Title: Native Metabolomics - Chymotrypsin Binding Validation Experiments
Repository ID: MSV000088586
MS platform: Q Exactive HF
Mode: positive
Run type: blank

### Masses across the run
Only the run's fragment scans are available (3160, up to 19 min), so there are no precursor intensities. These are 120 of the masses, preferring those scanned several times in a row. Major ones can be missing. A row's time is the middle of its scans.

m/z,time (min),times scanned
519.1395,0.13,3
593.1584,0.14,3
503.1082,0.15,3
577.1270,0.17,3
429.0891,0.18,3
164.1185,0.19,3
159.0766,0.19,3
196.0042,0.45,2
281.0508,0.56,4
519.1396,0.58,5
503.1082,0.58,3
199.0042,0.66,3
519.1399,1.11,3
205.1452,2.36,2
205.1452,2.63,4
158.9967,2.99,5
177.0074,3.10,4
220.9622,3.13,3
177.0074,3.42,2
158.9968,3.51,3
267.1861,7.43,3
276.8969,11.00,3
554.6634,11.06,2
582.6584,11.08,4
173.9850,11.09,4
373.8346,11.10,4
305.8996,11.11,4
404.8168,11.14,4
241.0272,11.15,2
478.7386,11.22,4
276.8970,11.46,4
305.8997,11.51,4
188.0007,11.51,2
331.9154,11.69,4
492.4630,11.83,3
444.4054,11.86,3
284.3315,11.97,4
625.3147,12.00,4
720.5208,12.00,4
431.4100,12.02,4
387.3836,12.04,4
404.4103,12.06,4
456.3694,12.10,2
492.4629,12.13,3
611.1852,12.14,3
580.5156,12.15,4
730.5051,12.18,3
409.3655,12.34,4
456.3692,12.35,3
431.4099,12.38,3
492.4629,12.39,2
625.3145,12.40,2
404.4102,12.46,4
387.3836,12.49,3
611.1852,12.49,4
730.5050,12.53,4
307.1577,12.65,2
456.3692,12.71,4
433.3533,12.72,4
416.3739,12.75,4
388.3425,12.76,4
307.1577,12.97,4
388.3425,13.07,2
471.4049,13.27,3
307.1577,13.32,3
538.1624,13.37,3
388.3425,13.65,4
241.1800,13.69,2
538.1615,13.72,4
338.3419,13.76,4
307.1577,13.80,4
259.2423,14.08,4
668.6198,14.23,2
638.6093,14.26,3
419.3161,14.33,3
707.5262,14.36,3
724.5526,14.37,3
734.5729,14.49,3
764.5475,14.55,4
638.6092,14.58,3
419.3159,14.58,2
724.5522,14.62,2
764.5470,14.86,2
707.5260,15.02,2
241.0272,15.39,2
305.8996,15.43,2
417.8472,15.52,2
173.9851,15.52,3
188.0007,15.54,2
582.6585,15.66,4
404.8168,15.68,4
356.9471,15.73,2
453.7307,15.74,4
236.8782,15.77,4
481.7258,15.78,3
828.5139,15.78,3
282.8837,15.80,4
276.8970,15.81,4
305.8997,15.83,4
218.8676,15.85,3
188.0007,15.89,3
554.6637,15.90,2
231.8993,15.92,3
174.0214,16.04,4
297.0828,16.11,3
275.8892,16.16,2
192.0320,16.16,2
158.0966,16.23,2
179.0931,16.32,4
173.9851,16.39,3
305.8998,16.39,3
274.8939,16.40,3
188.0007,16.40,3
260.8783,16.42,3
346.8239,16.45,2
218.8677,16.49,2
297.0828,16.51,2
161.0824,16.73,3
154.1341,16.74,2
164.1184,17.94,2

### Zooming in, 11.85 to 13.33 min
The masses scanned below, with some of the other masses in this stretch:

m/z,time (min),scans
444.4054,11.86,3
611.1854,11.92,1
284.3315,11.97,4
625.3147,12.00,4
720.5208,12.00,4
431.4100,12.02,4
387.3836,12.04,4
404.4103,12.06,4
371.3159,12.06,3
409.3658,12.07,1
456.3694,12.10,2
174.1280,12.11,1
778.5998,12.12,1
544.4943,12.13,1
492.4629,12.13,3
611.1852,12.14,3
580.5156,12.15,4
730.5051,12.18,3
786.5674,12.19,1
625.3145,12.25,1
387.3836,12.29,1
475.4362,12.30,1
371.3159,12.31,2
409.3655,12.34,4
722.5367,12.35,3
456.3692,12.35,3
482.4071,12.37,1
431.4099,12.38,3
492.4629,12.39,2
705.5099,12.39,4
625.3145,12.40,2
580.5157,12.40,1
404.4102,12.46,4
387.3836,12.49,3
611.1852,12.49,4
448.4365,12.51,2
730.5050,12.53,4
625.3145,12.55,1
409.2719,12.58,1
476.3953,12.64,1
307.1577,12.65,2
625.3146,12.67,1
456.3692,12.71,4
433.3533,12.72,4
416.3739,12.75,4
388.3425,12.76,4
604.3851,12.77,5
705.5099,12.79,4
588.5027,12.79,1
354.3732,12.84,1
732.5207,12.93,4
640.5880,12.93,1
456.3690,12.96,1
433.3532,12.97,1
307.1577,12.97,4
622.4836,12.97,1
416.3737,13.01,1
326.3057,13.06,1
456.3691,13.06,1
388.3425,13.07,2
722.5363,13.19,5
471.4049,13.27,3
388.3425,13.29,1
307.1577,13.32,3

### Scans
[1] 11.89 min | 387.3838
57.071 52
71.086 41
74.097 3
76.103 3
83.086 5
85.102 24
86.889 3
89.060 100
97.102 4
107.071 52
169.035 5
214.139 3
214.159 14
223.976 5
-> Fragment formulas: 107.071 C4H11O3+, 97.102 C7H13+, 85.102 C6H13+, 83.086 C6H11+, 71.086 C5H11+, 57.071 C4H9+. Tentatively 2-(2-icosoxyethoxy)ethanol, CCCCCCCCCCCCCCCCCCCCOCCOCCO or a related isomer (C24H50O3, [M+H]+). Likely class: Organooxygen compounds.

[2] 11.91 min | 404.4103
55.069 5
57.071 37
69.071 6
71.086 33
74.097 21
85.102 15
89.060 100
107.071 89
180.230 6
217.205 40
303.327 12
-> Comes out with scan 1, and the two masses fit one molecule, C24H50O3, as [M+H]+ there and [M+NH4]+ here. So this ion is probably C24H54NO3+.

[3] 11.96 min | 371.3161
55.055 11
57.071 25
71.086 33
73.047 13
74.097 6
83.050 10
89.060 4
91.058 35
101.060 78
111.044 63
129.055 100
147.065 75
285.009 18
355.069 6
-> Fragment formulas: 129.055 C6H9O3+, 101.060 C5H9O2+. Tentative: Di(2-ethylhexyl) adipate (C22H42O4, [M+H]+), C(CCCC(=O)OCC(CC)CCCC)C(=O)OCC(CC)CCCC, or a close isomer. Class: Lipids and lipid-like molecules > Fatty Acyls.

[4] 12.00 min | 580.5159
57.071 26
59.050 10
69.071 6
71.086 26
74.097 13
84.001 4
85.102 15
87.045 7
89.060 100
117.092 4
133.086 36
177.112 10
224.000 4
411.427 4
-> Fragment formulas: 87.045 C4H7O2+, 85.102 C6H13+, 71.086 C5H11+, 69.071 C5H9+, 59.050 C3H7O+, 57.071 C4H9+. Ion C32H70NO7+, likely [M+NH4]+ of C32H66O7; structure open. Likely class: Organooxygen compounds.
Structure candidates for C32H66O7 [M+NH4]+, most likely first: CCCCCCCCCCCCCCCCCCCCOCCOCCOCCOCCOCCOCCO (in silico), p=0.17; CCCCCCCCCCOCCOCCOCCOCCOCCOCCOCCCCCCCCCC, p=0.04; not listed, p=0.79

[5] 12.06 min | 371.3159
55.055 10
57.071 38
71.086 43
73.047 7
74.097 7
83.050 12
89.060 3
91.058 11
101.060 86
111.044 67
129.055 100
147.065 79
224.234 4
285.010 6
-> Fragments: 129.055 C6H9O3+, 101.060 C5H9O2+. Level 2: Di(2-ethylhexyl) adipate | C22H42O4 | [M+H]+ | C(CCC)C(CC)COC(=O)CCCCC(=O)OCC(CC)CCCC. Class: Lipids and lipid-like molecules > Fatty Acyls.

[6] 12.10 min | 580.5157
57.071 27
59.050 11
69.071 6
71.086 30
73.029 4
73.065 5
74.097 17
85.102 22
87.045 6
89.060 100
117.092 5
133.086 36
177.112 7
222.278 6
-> Fragment formulas: 87.045 C4H7O2+, 85.102 C6H13+, 71.086 C5H11+, 69.071 C5H9+, 59.050 C3H7O+, 57.071 C4H9+. Ion C32H70NO7+, likely [M+NH4]+ of C32H66O7; structure open. Likely class: Organooxygen compounds.
Structure candidates for C32H66O7 [M+NH4]+, most likely first: CCCCCCCCCCCCCCCCCCCCOCCOCCOCCOCCOCCOCCO (in silico), p=0.17; CCCCCCCCCCOCCOCCOCCOCCOCCOCCOCCCCCCCCCC, p=0.04; not listed, p=0.79

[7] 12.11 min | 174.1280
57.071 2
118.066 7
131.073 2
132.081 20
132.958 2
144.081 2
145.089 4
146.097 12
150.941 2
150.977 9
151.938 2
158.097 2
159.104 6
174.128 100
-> Peaks explained: 158.097 C11H12N+, 146.097 C10H12N+, 144.081 C10H10N+, 132.081 C9H10N+, 118.066 C8H8N+, 57.071 C4H9+. Ion C12H16N+, likely [M+H]+ of C12H15N; structure open.
Structure candidates for C12H15N [M+H]+, most likely first: 2,2,4-Trimethyl-1,2-dihydroquinoline, CC1=CC(C)(C)Nc2ccccc21, p=0.39; 3-ethyl-2,3-dihydro-1H-1-benzazepine, CCC1C=Cc2ccccc2NC1, p=0.04; not listed, p=0.57

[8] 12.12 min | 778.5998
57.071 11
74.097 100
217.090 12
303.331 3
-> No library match. No formula scored well.

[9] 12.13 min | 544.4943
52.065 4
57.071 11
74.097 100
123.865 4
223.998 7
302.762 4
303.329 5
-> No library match. Candidate ion formulas, none certain: C32H66NO5+, score 0.73.

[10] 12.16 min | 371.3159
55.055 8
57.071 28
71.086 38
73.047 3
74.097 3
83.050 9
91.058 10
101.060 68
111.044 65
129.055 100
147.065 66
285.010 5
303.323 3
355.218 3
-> Assigned product ions: 147.065 C6H11O4+, 129.055 C6H9O3+, 101.060 C5H9O2+. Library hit: Di(2-ethylhexyl) adipate; C22H42O4; [M+H]+; CCCCC(CC)COC(=O)CCCCC(=O)OCC(CC)CCCC. Belongs to Fatty Acyls.

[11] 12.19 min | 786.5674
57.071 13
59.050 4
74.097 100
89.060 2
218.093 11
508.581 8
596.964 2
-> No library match. No formula scored well.

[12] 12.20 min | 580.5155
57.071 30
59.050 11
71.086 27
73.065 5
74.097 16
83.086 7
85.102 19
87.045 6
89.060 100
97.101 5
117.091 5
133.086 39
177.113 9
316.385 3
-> Assigned ions: 87.045 C4H7O2+, 85.102 C6H13+, 83.086 C6H11+, 71.086 C5H11+, 59.050 C3H7O+, 57.071 C4H9+. Ion C32H70NO7+, likely [M+NH4]+ of C32H66O7; structure open. Likely class: Organooxygen compounds.
Structure candidates for C32H66O7 [M+NH4]+, most likely first: CCCCCCCCCCCCCCCCCCCCOCCOCCOCCOCCOCCOCCO (in silico), p=0.17; CCCCCCCCCCOCCOCCOCCOCCOCCOCCOCCCCCCCCCC, p=0.04; not listed, p=0.79

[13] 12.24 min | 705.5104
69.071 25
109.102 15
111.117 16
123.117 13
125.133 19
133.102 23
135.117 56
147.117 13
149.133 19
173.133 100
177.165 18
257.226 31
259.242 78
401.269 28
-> Fragments: 401.269 C25H37O4+, 259.242 C19H31+, 257.226 C19H29+, 173.133 C13H17+, 135.117 C10H15+, 69.071 C5H9+. Ion C45H69O6+, likely [M+H]+ of C45H68O6; structure open. Likely class: Prenol lipids.
Structure candidates for C45H68O6 [M+H]+, most likely first: CC(C)c1ccc2c(c1)CCC1C(C)(C(=O)OCC(CO)(CO)COC(=O)C3(C)CCCC4(C)C5CCC(C(C)C)C=C5CCC34)CCCC21C (in silico), p=0.08; CC(C)C1=CC2=CCC3C(C)(C(=O)OCCOCCOCOC(=O)C4(C)CCCC5(C)C6CCC(C(C)C)=CC6=CCC45)CCCC3(C)C2CC1, p=0.05; not listed, p=0.87

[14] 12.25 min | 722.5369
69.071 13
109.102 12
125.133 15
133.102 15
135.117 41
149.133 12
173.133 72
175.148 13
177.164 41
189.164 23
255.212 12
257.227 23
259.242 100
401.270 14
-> Assigned product ions: 259.242 C19H31+, 177.164 C13H21+, 173.133 C13H17+. Ion C45H72NO6+, likely [M+NH4]+ of C45H68O6; structure open. Likely class: Prenol lipids.
Structure candidates for C45H68O6 [M+NH4]+, most likely first: CC(C)c1ccc2c(c1)CCC1C(C)(C(=O)OCC(CO)(CO)COC(=O)C3(C)CCCC4(C)C5CCC(C(C)C)C=C5CCC34)CCCC21C (in silico), p=0.08; CC(C)C1=CC2=CCC3C(C)(C(=O)OCCOCCOCOC(=O)C4(C)CCCC5(C)C6CCC(C(C)C)=CC6=CCC45)CCCC3(C)C2CC1, p=0.03; not listed, p=0.89

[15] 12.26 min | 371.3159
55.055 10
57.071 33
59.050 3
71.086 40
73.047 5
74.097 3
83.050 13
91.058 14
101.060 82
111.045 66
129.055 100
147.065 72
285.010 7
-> Fragment formulas: 147.065 C6H11O4+, 129.055 C6H9O3+, 111.045 C6H7O2+, 101.060 C5H9O2+, 71.086 C5H11+, 57.071 C4H9+. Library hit: Di(2-ethylhexyl) adipate; C22H42O4; [M+H]+; CCCCC(CC)COC(=O)CCCCC(=O)OCC(CC)CCCC. A positional isomer or stereoisomer could give the same spectrum. Class: Fatty Acyls.

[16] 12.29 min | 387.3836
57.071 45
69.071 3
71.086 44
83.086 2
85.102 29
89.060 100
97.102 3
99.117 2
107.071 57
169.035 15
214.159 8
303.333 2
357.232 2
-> Fragments: 107.071 C4H11O3+, 85.102 C6H13+, 71.086 C5H11+, 57.071 C4H9+. Tentatively 2-(2-icosoxyethoxy)ethanol, CCCCCCCCCCCCCCCCCCCCOCCOCCO or a related isomer (C24H50O3, [M+H]+). Likely class: Organooxygen compounds.

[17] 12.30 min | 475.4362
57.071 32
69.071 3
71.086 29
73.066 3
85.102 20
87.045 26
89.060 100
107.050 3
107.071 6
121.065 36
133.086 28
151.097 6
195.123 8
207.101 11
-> Fragments: 195.123 C8H19O5+, 121.065 C8H9O+, 87.045 C4H7O2+, 85.102 C6H13+, 71.086 C5H11+, 57.071 C4H9+. Tentatively 2-[2-[2-(2-icosoxyethoxy)ethoxy]ethoxy]ethanol, CCCCCCCCCCCCCCCCCCCCOCCOCCOCCOCCO or a related isomer (C28H58O5, [M+H]+). Likely class: Organooxygen compounds.

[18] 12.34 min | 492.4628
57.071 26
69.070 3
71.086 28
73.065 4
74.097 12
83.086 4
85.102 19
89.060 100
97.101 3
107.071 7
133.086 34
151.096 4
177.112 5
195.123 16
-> Appears at about the same time as scan 17, and the two masses fit one molecule, C28H58O5, as [M+H]+ there and [M+NH4]+ here. Tentatively 2-[2-[2-(2-icosoxyethoxy)ethoxy]ethoxy]ethanol, CCCCCCCCCCCCCCCCCCCCOCCOCCOCCOCCO or a related isomer (C28H58O5, [M+NH4]+). Likely class: Organooxygen compounds.

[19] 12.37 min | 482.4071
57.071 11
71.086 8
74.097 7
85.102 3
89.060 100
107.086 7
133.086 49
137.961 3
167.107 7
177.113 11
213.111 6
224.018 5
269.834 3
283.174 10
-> Fragments: 107.086 C8H11+, 71.086 C5H11+, 57.071 C4H9+. Ion C25H56NO7+, likely [M+NH4]+ of C25H52O7; structure open. Likely class: Organooxygen compounds.
Structure candidates for C25H52O7 [M+NH4]+, most likely first: CCCCCCCCCCCCCOCCOCCOCCOCCOCCOCCO, p=0.21; CCCCCCCCCCCC(C)OCCOCCOCCOCCOCCOCCO (in silico), p=0.12; CC(C)CCCCCCCCCCOCCOCCOCCOCCOCCOCCO, p=0.03; not listed, p=0.64

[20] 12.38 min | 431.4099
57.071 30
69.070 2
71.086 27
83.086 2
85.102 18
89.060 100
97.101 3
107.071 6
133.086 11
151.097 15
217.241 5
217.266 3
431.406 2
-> Assigned product ions: 71.086 C5H11+, 57.071 C4H9+. Tentatively 2-[2-(2-icosoxyethoxy)ethoxy]ethanol, CCCCCCCCCCCCCCCCCCCCOCCOCCOCCO or a related isomer (C26H54O4, [M+H]+). Likely class: Organooxygen compounds.

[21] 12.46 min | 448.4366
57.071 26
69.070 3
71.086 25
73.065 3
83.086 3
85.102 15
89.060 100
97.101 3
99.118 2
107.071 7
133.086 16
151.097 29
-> Fragment formulas: 151.097 C6H15O4+, 85.102 C6H13+, 71.086 C5H11+, 57.071 C4H9+. Ion C26H58NO4+, likely [M+NH4]+ of C26H54O4; structure open. Likely class: Organooxygen compounds.
Structure candidates for C26H54O4 [M+NH4]+, most likely first: 2-[2-(2-icosoxyethoxy)ethoxy]ethanol, CCCCCCCCCCCCCCCCCCCCOCCOCCOCCO, p=0.49; 1-[2-[2-(2-decoxyethoxy)ethoxy]ethoxy]decane, CCCCCCCCCCOCCOCCOCCOCCCCCCCCCC, p=0.07; CC(C)CCCC(C)CCOCCOCCOCCOCCC(C)CCCC(C)C, p=0.05; CC(C)CCCC(C)CCCC(C)CCCC(C)CCOCCOCCOCCO, p=0.05; not listed, p=0.34

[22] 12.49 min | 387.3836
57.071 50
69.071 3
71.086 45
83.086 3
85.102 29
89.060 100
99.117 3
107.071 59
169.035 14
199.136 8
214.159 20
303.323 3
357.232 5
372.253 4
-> Assigned ions: 107.071 C4H11O3+, 57.071 C4H9+. Tentatively 2-(2-icosoxyethoxy)ethanol, CCCCCCCCCCCCCCCCCCCCOCCOCCO or a related isomer (C24H50O3, [M+H]+). Likely class: Organooxygen compounds.

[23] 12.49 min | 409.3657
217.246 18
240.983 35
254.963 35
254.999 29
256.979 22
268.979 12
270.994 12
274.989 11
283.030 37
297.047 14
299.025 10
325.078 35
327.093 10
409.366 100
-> This mass peaks at the same time as that of scan 16, and the two masses fit one molecule, C24H50O3, as [M+H]+ there and [M+Na]+ here. So this ion is probably C24H50NaO3+.

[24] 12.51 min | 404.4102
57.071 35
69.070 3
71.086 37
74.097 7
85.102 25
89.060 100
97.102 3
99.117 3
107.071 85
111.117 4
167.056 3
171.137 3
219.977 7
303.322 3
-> Elutes with scan 22, and together they fit one molecule, C24H50O3, as [M+H]+ there and [M+NH4]+ here. Assigned product ions: 107.071 C4H11O3+, 71.086 C5H11+, 57.071 C4H9+. Tentatively 2-(2-icosoxyethoxy)ethanol, CCCCCCCCCCCCCCCCCCCCOCCOCCO or a related isomer (C24H50O3, [M+NH4]+).

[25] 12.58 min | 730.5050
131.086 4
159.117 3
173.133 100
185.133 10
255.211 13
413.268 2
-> Peaks explained: 255.211 C19H27+, 185.133 C14H17+, 173.133 C13H17+, 131.086 C10H11+. Best ion formula, uncertain: C46H68NO6+. Likely class: Prenol lipids.

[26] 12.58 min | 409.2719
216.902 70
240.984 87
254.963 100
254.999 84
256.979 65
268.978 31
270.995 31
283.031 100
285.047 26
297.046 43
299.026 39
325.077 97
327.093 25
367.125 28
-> The ion is C22H42KO4+. Another ion of the same compound would help confirm this. Much of the strong signal is not assigned to this ion.

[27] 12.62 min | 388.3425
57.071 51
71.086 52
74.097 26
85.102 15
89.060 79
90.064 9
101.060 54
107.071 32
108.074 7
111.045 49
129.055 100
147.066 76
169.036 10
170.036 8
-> Peaks explained: 147.066 C6H11O4+, 129.055 C6H9O3+. The ion is C22H46NO4+. Likely class: Fatty Acyls.

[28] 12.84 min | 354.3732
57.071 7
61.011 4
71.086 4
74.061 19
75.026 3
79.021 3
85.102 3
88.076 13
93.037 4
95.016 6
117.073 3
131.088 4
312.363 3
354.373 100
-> Assigned product ions: 312.363 C21H46N+, 88.076 C4H10NO+, 85.102 C6H13+, 74.061 C3H8NO+, 71.086 C5H11+, 57.071 C4H9+. Ion C23H48NO+, likely [M+H]+ of C23H47NO; structure open.
Structure candidates for C23H47NO [M+H]+, most likely first: tricosanamide, CCCCCCCCCCCCCCCCCCCCCCC(N)=O, p=0.34; not listed, p=0.66

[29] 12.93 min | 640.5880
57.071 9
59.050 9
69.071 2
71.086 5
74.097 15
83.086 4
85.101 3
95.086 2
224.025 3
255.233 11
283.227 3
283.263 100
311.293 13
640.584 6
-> Fragments: 283.263 C18H35O2+, 255.233 C16H31O2+. Best ion formula, uncertain: C39H78NO5+.

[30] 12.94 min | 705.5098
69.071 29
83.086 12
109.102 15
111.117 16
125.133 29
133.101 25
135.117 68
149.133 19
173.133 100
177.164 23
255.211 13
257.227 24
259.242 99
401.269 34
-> Assigned ions: 259.242 C19H31+, 173.133 C13H17+. Ion C45H69O6+, likely [M+H]+ of C45H68O6; structure open. Likely class: Prenol lipids.
Structure candidates for C45H68O6 [M+H]+, most likely first: CC(C)c1ccc2c(c1)CCC1C(C)(C(=O)OCC(CO)(CO)COC(=O)C3(C)CCCC4(C)C5CCC(C(C)C)C=C5CCC34)CCCC21C (in silico), p=0.08; CC(C)C1=CC2=CCC3C(C)(C(=O)OCCOCCOCOC(=O)C4(C)CCCC5(C)C6CCC(C(C)C)=CC6=CCC45)CCCC3(C)C2CC1, p=0.05; not listed, p=0.87

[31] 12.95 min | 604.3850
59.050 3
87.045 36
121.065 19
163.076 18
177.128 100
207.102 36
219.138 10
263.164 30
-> Assigned ions: 263.164 C16H23O3+, 207.102 C12H15O3+, 177.128 C12H17O+, 163.076 C10H11O2+, 121.065 C8H9O+, 87.045 C4H7O2+. Likely Cc1cc(CCC(=O)OCCOCCOCCOC(=O)CCc2cc(C)c(O)c(C(C)(C)C)c2)cc(C(C)(C)C)c1O (C34H50O8, [M+NH4]+). Likely class: Benzene and substituted derivatives.
Structure candidates for C34H50O8 [M+NH4]+, most likely first: Cc1cc(CCC(=O)OCCOCCOCCOC(=O)CCc2cc(C)c(O)c(C(C)(C)C)c2)cc(C(C)(C)C)c1O, p=0.71; not listed, p=0.29

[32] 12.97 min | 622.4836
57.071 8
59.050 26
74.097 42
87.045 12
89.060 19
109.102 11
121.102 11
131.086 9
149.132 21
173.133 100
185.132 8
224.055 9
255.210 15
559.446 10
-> Assigned product ions: 255.210 C19H27+, 173.133 C13H17+, 149.132 C11H17+, 87.045 C4H7O2+, 74.097 C4H12N+, 59.050 C3H7O+. Best ion formula, uncertain: C40H64NO4+. Likely class: Prenol lipids.

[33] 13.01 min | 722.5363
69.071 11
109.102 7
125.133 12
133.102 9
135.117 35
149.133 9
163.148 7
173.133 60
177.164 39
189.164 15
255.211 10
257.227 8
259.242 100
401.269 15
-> Fragments: 259.242 C19H31+, 177.164 C13H21+, 173.133 C13H17+, 135.117 C10H15+. Ion C45H72NO6+, likely [M+NH4]+ of C45H68O6; structure open. Likely class: Prenol lipids.
Structure candidates for C45H68O6 [M+NH4]+, most likely first: CC(C)c1ccc2c(c1)CCC1C(C)(C(=O)OCC(CO)(CO)COC(=O)C3(C)CCCC4(C)C5CCC(C(C)C)C=C5CCC34)CCCC21C (in silico), p=0.08; CC(C)C1=CC2=CCC3C(C)(C(=O)OCCOCCOCOC(=O)C4(C)CCCC5(C)C6CCC(C(C)C)=CC6=CCC45)CCCC3(C)C2CC1, p=0.03; not listed, p=0.89

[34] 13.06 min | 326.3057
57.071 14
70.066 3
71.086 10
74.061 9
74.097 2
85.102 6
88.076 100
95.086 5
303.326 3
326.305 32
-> Assigned product ions: 95.086 C7H11+, 88.076 C4H10NO+, 85.102 C6H13+, 74.061 C3H8NO+, 71.086 C5H11+, 57.071 C4H9+. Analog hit: Thr-C16:0 | CCCCCCCCCCCCCCCC(=O)NC(C(=O)O)C(C)O | [M+H]+ | delta -31.9898 | -O2. Ion C20H40NO2+, neutral C20H39NO2. Likely change: two oxygens fewer. Treat the relationship as a lead only.

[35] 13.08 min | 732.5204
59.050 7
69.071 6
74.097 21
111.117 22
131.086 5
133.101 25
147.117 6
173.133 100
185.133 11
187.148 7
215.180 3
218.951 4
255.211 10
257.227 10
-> Assigned product ions: 185.133 C14H17+, 173.133 C13H17+, 133.101 C10H13+, 111.117 C8H15+. Best ion formula, uncertain: C46H70NO6+.

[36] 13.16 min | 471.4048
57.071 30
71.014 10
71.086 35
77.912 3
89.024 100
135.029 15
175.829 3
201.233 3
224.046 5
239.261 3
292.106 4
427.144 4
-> Fragments: 89.024 C3H5O3+, 71.086 C5H11+, 57.071 C4H9+. Ion C28H55O5+, likely [M+H]+ of C28H54O5; structure open.

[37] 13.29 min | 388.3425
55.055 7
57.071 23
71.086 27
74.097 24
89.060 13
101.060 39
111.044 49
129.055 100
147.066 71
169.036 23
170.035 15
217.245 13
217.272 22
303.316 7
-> Assigned product ions: 147.066 C6H11O4+, 129.055 C6H9O3+, 111.044 C6H7O2+, 101.060 C5H9O2+, 71.086 C5H11+, 57.071 C4H9+. The ion is C22H46NO4+. Likely class: Fatty Acyls.

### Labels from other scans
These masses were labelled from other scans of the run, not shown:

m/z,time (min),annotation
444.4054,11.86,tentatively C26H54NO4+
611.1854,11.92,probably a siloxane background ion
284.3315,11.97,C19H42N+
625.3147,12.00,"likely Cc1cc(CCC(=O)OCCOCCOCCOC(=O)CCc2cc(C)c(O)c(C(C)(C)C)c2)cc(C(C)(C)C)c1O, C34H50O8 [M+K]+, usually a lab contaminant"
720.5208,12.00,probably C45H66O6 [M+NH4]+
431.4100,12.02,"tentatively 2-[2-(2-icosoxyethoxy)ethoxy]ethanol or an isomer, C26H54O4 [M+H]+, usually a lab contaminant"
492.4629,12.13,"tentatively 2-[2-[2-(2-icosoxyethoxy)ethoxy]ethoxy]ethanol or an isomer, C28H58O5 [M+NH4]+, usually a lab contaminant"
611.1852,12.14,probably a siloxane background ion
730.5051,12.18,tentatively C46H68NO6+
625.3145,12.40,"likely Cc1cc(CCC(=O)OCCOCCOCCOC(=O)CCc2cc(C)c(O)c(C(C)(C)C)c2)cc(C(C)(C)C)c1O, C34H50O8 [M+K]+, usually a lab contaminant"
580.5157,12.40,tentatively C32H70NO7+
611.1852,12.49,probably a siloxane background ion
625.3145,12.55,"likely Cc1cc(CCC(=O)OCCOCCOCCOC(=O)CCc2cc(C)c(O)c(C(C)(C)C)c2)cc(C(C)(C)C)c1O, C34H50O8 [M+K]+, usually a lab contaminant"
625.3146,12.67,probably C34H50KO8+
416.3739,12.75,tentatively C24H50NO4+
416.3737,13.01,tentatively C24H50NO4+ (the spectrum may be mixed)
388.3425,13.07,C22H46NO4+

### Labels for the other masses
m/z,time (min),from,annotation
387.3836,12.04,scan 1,"tentatively 2-(2-icosoxyethoxy)ethanol or an isomer, C24H50O3 [M+H]+, usually a lab contaminant"
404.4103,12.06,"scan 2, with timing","probably [M+NH4]+ of the molecule that gives 387.3836 (tentatively 2-(2-icosoxyethoxy)ethanol or an isomer), usually a lab contaminant"
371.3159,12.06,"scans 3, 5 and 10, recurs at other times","putatively Di(2-ethylhexyl) adipate, C22H42O4 [M+H]+, usually a lab contaminant (perhaps background, or a peak's tail)"
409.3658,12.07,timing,"probably [M+Na]+ of the molecule that gives 387.3836 (tentatively 2-(2-icosoxyethoxy)ethanol or an isomer), usually a lab contaminant"
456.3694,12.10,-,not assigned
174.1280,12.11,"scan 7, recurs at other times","probably C12H15N [M+H]+ (perhaps background, or a peak's tail)"
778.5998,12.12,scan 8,not assigned
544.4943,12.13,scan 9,not assigned
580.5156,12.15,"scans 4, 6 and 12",probably C32H66O7 [M+NH4]+
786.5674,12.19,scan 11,not assigned
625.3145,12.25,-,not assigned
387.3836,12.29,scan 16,"tentatively 2-(2-icosoxyethoxy)ethanol or an isomer, C24H50O3 [M+H]+, usually a lab contaminant"
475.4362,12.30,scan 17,"tentatively 2-[2-[2-(2-icosoxyethoxy)ethoxy]ethoxy]ethanol or an isomer, C28H58O5 [M+H]+, usually a lab contaminant"
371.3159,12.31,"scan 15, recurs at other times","putatively Di(2-ethylhexyl) adipate, C22H42O4 [M+H]+, usually a lab contaminant (perhaps background, or a peak's tail)"
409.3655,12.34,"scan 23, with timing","probably [M+Na]+ of the molecule that gives 387.3836 (tentatively 2-(2-icosoxyethoxy)ethanol or an isomer), usually a lab contaminant"
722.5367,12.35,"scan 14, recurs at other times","probably C45H68O6 [M+NH4]+ (perhaps background, or a peak's tail)"
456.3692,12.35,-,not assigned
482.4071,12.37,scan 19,probably C25H52O7 [M+NH4]+
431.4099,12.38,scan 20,"tentatively 2-[2-(2-icosoxyethoxy)ethoxy]ethanol or an isomer, C26H54O4 [M+H]+, usually a lab contaminant"
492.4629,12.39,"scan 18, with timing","probably [M+NH4]+ of the molecule that gives 475.4362 (C28H58O5), usually a lab contaminant"
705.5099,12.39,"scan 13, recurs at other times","probably C45H68O6 [M+H]+ (perhaps background, or a peak's tail)"
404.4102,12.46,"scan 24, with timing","probably [M+NH4]+ of the molecule that gives 387.3836 (tentatively 2-(2-icosoxyethoxy)ethanol or an isomer), usually a lab contaminant"
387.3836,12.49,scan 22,"tentatively 2-(2-icosoxyethoxy)ethanol or an isomer, C24H50O3 [M+H]+, usually a lab contaminant"
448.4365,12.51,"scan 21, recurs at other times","probably C26H54O4 [M+NH4]+ (perhaps background, or a peak's tail)"
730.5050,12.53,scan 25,tentatively C46H68NO6+
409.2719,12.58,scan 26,probably C22H42KO4+ (the spectrum may be mixed)
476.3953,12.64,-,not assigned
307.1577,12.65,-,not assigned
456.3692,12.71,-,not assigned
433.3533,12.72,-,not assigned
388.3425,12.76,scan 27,C22H46NO4+
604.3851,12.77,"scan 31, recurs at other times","likely Cc1cc(CCC(=O)OCCOCCOCCOC(=O)CCc2cc(C)c(O)c(C(C)(C)C)c2)cc(C(C)(C)C)c1O, C34H50O8 [M+NH4]+, usually a lab contaminant (perhaps background, or a peak's tail)"
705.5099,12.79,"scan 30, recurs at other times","probably C45H68O6 [M+H]+ (perhaps background, or a peak's tail)"
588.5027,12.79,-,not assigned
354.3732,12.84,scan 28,probably C23H47NO [M+H]+
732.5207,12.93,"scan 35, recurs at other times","tentatively C46H70NO6+ (perhaps background, or a peak's tail)"
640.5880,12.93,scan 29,tentatively C39H78NO5+
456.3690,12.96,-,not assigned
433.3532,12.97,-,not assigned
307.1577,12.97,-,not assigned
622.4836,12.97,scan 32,tentatively C40H64NO4+
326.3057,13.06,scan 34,probably C20H39NO2 [M+H]+
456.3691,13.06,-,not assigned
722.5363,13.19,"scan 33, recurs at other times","probably C45H68O6 [M+NH4]+ (perhaps background, or a peak's tail)"
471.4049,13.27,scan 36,probably C28H54O5 [M+H]+
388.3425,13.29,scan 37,C22H46NO4+
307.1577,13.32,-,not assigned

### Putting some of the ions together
- At 12.04 min, 3 masses probably come from one molecule, tentatively 2-(2-icosoxyethoxy)ethanol or an isomer (C24H50O3), usually a lab contaminant: 387.3836 [M+H]+, 409.3658 [M+Na]+ and 404.4103 [M+NH4]+.
- At 12.29 min, 2 masses probably come from one molecule, tentatively 2-(2-icosoxyethoxy)ethanol or an isomer (C24H50O3), usually a lab contaminant: 387.3836 [M+H]+ and 409.3655 [M+Na]+.
- At 12.30 min, 2 masses probably come from one molecule, tentatively 2-[2-[2-(2-icosoxyethoxy)ethoxy]ethoxy]ethanol or an isomer (C28H58O5), usually a lab contaminant: 475.4362 [M+H]+ and 492.4629 [M+NH4]+.
- At 12.49 min, 2 masses probably come from one molecule, tentatively 2-(2-icosoxyethoxy)ethanol or an isomer (C24H50O3), usually a lab contaminant: 387.3836 [M+H]+ and 404.4102 [M+NH4]+.